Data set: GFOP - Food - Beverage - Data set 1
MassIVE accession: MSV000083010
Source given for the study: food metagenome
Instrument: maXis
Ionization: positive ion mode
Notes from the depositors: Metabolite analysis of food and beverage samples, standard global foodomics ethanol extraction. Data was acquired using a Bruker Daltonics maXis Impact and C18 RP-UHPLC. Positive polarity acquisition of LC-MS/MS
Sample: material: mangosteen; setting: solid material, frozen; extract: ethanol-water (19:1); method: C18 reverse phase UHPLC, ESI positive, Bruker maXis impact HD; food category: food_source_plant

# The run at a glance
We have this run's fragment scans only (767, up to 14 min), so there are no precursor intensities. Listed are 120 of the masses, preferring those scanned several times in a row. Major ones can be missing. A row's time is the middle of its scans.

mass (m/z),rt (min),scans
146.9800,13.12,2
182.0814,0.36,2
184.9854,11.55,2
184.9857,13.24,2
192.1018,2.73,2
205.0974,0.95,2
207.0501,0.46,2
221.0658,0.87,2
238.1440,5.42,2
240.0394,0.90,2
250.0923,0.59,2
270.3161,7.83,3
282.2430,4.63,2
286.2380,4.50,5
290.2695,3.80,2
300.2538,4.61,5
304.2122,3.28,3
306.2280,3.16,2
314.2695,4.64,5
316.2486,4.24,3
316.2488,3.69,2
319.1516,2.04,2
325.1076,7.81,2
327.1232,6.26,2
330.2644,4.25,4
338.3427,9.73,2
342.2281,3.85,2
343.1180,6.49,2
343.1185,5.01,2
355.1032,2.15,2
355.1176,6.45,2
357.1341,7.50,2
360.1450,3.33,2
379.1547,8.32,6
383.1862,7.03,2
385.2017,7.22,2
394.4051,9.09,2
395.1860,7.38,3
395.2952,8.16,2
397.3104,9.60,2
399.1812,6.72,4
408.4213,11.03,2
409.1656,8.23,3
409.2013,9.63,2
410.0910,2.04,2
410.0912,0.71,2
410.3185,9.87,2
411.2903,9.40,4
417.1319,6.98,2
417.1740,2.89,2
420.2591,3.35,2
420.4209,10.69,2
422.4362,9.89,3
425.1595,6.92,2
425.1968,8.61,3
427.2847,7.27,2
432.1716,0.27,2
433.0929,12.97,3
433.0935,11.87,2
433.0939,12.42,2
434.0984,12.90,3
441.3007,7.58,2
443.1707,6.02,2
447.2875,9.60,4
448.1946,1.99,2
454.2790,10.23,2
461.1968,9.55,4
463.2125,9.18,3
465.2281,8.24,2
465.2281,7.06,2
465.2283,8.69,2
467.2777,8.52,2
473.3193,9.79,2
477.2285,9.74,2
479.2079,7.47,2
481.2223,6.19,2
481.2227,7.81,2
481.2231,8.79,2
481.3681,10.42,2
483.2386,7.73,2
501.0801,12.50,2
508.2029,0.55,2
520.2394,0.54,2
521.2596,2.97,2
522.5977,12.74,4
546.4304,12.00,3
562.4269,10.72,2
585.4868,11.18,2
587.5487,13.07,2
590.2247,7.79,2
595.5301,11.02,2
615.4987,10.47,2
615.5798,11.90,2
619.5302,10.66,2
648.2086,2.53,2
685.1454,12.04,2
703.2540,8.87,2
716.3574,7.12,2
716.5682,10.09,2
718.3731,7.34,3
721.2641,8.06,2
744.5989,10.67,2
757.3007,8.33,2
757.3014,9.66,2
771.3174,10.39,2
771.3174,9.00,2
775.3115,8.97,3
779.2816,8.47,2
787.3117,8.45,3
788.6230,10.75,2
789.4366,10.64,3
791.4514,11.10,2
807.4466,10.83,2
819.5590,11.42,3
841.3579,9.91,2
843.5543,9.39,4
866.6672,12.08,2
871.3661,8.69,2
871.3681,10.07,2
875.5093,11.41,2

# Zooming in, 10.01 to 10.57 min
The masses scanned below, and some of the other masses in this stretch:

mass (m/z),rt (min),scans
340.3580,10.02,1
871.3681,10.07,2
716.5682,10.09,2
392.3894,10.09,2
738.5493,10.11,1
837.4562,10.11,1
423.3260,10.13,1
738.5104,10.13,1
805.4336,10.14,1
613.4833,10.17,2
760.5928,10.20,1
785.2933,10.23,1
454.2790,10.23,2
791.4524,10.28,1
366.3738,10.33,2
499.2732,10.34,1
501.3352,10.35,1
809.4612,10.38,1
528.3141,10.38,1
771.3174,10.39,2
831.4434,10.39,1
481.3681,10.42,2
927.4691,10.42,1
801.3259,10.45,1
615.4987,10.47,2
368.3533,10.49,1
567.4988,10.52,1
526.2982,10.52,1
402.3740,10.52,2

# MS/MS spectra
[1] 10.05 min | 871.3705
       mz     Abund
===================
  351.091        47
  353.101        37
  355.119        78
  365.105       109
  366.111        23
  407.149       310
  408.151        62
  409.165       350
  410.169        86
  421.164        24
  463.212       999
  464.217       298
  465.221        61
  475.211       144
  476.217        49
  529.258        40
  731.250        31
Ion formula probably C52H55O12+. Confidence 0.58.
Peak formulas, by exact mass:
- 351.091 C13H19O11+
- 355.119 C20H19O6+
- 407.149 C24H23O6+
- 409.165 C24H25O6+
- 463.212 C28H31O6+
- 475.211 C29H31O6+
- 529.258 C33H37O6+

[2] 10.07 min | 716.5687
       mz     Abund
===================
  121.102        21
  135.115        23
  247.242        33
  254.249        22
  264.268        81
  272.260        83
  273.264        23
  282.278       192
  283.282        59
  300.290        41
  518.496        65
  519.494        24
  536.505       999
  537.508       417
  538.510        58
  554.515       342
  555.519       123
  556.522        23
C40H78NO9+; most likely C40H77NO9 as [M+H]+. No structure assigned. Confidence 0.99. Class: Sphingolipids.
Peak formulas, by exact mass:
- 264.268 C18H34N+
- 282.278 C18H36NO+
- 300.290 C18H38NO2+
- 536.505 C34H66NO3+
- 554.515 C34H68NO4+

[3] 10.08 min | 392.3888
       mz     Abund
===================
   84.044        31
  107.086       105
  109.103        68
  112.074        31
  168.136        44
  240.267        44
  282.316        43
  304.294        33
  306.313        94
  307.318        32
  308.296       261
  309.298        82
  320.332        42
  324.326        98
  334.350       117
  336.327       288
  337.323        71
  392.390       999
Losses from the precursor: C5H8 to 324.326. Fragments with one fitting formula: 107.086 C8H11+, 84.044 C4H6NO+.

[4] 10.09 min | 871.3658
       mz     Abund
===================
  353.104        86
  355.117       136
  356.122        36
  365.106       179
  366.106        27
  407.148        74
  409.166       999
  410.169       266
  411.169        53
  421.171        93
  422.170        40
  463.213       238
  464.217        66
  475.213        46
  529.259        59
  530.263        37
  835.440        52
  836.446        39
Ion formula probably C52H55O12+. Confidence 0.58.
Peak formulas, by exact mass:
- 355.117 C20H19O6+
- 407.148 C24H23O6+
- 409.166 C24H25O6+
- 421.171 C18H29O11+
- 463.213 C28H31O6+
- 475.213 C29H31O6+
- 529.259 C33H37O6+

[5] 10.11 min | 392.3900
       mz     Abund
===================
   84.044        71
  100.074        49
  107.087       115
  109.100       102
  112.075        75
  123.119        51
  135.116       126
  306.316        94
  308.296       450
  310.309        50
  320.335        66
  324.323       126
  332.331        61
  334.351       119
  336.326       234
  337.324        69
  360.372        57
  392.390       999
Losses from the precursor: C4H8 to 336.326. Fragments with one fitting formula: 84.044 C4H6NO+.

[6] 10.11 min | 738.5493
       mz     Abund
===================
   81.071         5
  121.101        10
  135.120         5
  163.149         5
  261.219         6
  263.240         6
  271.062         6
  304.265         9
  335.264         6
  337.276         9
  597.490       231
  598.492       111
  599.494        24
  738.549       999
Comes out with scan 2, and together they fit one molecule, C40H77NO9, as [M+H]+ there and [M+Na]+ here. A weak lead: HexCer 34:1;O3, C40H77NO9, [M+Na]+. This ion alone may not settle the call. Confidence 0.63.
Peak formulas, by exact mass:
- 121.101 C9H13+
- 597.490 C39H65O4+
- 738.549 precursor

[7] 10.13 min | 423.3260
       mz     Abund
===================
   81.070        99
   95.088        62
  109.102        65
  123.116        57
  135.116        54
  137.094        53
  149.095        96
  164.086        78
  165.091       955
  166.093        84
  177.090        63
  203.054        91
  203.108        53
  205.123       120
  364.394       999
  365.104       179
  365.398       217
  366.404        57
Ion formula probably C29H43O2+. Much of the strong signal is not assigned to this ion.

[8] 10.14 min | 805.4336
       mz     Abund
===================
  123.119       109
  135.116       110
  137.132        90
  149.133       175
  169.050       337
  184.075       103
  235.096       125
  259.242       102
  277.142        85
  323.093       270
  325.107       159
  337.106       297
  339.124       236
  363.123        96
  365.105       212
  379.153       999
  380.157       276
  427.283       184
Fragments with one fitting formula: 137.132 C10H17+.

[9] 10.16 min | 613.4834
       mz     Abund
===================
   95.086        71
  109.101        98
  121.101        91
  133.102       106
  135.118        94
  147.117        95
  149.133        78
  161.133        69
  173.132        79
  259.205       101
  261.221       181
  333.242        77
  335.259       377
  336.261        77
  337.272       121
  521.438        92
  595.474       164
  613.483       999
C39H65O5+; most likely C39H64O5 as [M+H]+. No structure assigned. Confidence 0.94. Class: Glycerolipids.
Peak formulas, by exact mass:
- 95.086 C7H11+
- 109.101 C8H13+
- 121.101 C9H13+
- 133.102 C10H13+
- 135.118 C10H15+
- 147.117 C11H15+
- 149.133 C11H17+
- 173.132 C13H17+
- 259.205 C18H27O+
- 261.221 C18H29O+
- 333.242 C21H33O3+
- 335.259 C21H35O3+
- 595.474 C39H63O4+ loss of H2O
- 613.483 precursor

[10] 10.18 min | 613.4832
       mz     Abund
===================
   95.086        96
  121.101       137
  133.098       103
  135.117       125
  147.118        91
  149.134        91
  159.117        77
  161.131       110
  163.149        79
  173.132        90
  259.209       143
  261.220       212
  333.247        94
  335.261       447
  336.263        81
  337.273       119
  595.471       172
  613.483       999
The ion is C39H65O5+. A better scan would help confirm this.

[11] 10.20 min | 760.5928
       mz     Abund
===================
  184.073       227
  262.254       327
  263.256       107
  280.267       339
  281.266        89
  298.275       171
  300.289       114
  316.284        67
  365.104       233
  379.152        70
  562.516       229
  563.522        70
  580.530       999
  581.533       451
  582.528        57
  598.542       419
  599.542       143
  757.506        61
C42H82NO10+; most likely C42H81NO10 as [M+H]+. No structure assigned. Confidence 0.91. Class: Sphingolipids.
Peak formulas, by exact mass:
- 262.254 C18H32N+
- 300.289 C18H38NO2+
- 316.284 C18H38NO3+
- 580.530 C36H70NO4+
- 598.542 C36H72NO5+
- 599.542 C40H71O3+

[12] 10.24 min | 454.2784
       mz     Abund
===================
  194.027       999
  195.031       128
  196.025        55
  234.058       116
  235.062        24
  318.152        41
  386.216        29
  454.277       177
Formula candidates: C22H41NNaO7+ 0.35.

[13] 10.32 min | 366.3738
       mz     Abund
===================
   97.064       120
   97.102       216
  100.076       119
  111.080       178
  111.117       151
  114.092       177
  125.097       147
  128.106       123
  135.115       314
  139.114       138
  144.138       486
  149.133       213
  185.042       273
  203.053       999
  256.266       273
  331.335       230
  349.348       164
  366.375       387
The ion is C24H48NO+. A better scan would help confirm this.

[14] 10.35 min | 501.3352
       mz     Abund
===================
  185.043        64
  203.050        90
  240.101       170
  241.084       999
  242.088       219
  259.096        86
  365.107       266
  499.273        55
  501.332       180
Ion formula probably C32H46NaO3+. This ion alone may not settle the call. Confidence 0.59.
Peak formulas, by exact mass:
- 241.084 C13H14NaO3+
- 501.332 precursor

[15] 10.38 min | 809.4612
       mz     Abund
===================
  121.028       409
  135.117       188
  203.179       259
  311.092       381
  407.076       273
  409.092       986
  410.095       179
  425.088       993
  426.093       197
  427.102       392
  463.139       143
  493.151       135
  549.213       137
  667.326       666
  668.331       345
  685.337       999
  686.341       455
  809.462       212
Fragments with one fitting formula: 135.117 C10H15+.

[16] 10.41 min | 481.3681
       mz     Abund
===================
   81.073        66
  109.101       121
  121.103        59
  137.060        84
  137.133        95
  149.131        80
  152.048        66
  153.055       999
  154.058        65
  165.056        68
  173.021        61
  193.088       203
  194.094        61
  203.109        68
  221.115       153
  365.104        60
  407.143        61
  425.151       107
C32H49O3+; most likely C32H48O3 as [M+H]+. No structure assigned. Confidence 0.71. Class: Prenol lipids.
Peak formulas, by exact mass:
- 109.101 C8H13+
- 137.060 C8H9O2+
- 137.133 C10H17+
- 153.055 C8H9O3+

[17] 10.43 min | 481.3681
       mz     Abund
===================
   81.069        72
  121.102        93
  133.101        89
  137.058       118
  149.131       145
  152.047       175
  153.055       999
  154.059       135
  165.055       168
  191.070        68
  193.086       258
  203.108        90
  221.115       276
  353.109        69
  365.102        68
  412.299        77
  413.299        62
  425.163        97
Ion formula probably C32H49O3+. Confidence 0.81. Class: Prenol lipids.
Peak formulas, by exact mass:
- 81.069 C6H9+
- 121.102 C9H13+
- 133.101 C10H13+
- 149.131 C11H17+
- 152.047 C8H8O3+•
- 153.055 C8H9O3+
- 165.055 C9H9O3+
- 191.070 C11H11O3+
- 193.086 C11H13O3+
- 203.108 C13H15O2+

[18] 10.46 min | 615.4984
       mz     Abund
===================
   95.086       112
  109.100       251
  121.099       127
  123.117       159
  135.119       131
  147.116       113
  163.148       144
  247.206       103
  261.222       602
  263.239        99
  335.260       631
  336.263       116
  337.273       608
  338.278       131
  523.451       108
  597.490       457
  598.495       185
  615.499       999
The ion is C39H67O5+. Confidence 1.00. Class: Glycerolipids.
Peak formulas, by exact mass:
- 95.086 C7H11+
- 109.100 C8H13+
- 123.117 C9H15+
- 147.116 C11H15+
- 163.148 C12H19+
- 247.206 C17H27O+
- 261.222 C18H29O+
- 337.273 C21H37O3+
- 523.451 C36H59O2+ loss of C3H8O3
- 597.490 C39H65O4+ loss of H2O
- 615.499 precursor

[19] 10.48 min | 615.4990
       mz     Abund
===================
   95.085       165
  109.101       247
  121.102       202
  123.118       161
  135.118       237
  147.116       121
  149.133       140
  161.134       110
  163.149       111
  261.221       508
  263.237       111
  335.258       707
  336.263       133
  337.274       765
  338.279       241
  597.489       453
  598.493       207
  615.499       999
Ion formula probably C39H67O5+.
Peak formulas, by exact mass:
- 95.085 C7H11+
- 109.101 C8H13+
- 121.102 C9H13+
- 123.118 C9H15+
- 135.118 C10H15+
- 147.116 C11H15+
- 149.133 C11H17+
- 163.149 C12H19+
- 261.221 C18H29O+
- 263.237 C18H31O+
- 335.258 C21H35O3+
- 337.274 C21H37O3+
- 597.489 C39H65O4+ loss of H2O
- 615.499 precursor

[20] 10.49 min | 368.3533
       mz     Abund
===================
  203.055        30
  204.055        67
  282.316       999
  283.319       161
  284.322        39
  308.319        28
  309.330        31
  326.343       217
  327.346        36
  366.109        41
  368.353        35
Ion formula probably C23H46NO2+. A better scan would help confirm this. Confidence 0.82.
Peak formulas, by exact mass:
- 282.316 C19H40N+ loss of C4H6O2
- 368.353 precursor

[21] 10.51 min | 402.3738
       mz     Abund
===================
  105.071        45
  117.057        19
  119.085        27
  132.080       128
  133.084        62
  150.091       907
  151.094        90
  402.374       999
C27H48NO+; most likely C27H47NO as [M+H]+. No structure assigned. Confidence 0.78.
Chance of each structure for C27H47NO [M+H]+:
- N-octadecyl-3-phenylpropanamide, CCCCCCCCCCCCCCCCCCNC(=O)CCc1ccccc1 (0.18)
- CCCCCCCCCCCCCCCCCCNC(=O)c1ccc(CC)cc1 (in silico) (0.11)
- not listed (0.71)
Peak formulas, by exact mass:
- 132.080 C9H10N+
- 150.091 C9H12NO+
- 402.374 precursor

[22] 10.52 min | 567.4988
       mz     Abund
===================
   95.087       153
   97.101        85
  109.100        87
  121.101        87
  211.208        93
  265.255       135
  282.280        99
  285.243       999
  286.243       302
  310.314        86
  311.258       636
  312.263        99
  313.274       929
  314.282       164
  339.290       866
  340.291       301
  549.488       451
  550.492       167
C35H67O5+; most likely C35H66O5 as [M+H]+. No structure assigned. Confidence 0.97. Class: Glycerolipids.
Peak formulas, by exact mass:
- 97.101 C7H13+
- 121.101 C9H13+
- 285.243 C17H33O3+
- 311.258 C19H35O3+
- 313.274 C19H37O3+
- 339.290 C21H39O3+
- 549.488 C35H65O4+ loss of H2O

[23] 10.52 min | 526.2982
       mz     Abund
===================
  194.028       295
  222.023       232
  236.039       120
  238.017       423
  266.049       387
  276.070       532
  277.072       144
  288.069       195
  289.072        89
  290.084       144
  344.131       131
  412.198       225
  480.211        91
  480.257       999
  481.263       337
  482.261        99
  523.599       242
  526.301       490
Losses from the precursor: C2H6O to 480.257.

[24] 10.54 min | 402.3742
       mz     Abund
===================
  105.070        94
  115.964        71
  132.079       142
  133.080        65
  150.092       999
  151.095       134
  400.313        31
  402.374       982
Ion formula probably C27H48NO+. A better scan would help confirm this. Confidence 0.87.
Peak formulas, by exact mass:
- 105.070 C8H9+
- 150.092 C9H12NO+
- 402.374 precursor

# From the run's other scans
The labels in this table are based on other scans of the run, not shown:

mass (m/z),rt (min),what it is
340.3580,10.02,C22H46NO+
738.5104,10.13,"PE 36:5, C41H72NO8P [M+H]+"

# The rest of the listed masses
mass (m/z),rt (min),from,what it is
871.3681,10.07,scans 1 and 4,tentatively C52H55O12+
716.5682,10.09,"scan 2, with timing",probably [M+H]+ of the molecule that gives 738.5493 (tentatively HexCer 34:1;O3)
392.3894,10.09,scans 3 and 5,no label
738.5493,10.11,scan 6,"tentatively HexCer 34:1;O3, C40H77NO9 [M+Na]+"
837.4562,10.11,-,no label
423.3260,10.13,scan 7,tentatively C29H43O2+ (the spectrum may be mixed)
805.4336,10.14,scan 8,no label
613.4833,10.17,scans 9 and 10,probably C39H64O5 [M+H]+
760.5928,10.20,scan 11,probably C42H81NO10 [M+H]+
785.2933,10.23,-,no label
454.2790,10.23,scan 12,no label
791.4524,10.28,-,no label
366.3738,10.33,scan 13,probably C24H48NO+
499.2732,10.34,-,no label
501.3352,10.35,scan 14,tentatively C32H46NaO3+
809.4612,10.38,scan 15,no label
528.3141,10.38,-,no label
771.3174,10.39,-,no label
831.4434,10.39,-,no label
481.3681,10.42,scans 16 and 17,probably C32H48O3 [M+H]+
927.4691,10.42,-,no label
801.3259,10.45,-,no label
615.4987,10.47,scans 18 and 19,C39H67O5+
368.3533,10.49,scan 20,tentatively C23H46NO2+
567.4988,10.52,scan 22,probably C35H66O5 [M+H]+
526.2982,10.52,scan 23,no label
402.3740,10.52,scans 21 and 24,probably C27H47NO [M+H]+

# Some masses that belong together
- At 10.11 min, 2 masses probably come from one molecule, tentatively HexCer 34:1;O3 (C40H77NO9): 738.5493 [M+Na]+ and 716.5682 [M+H]+.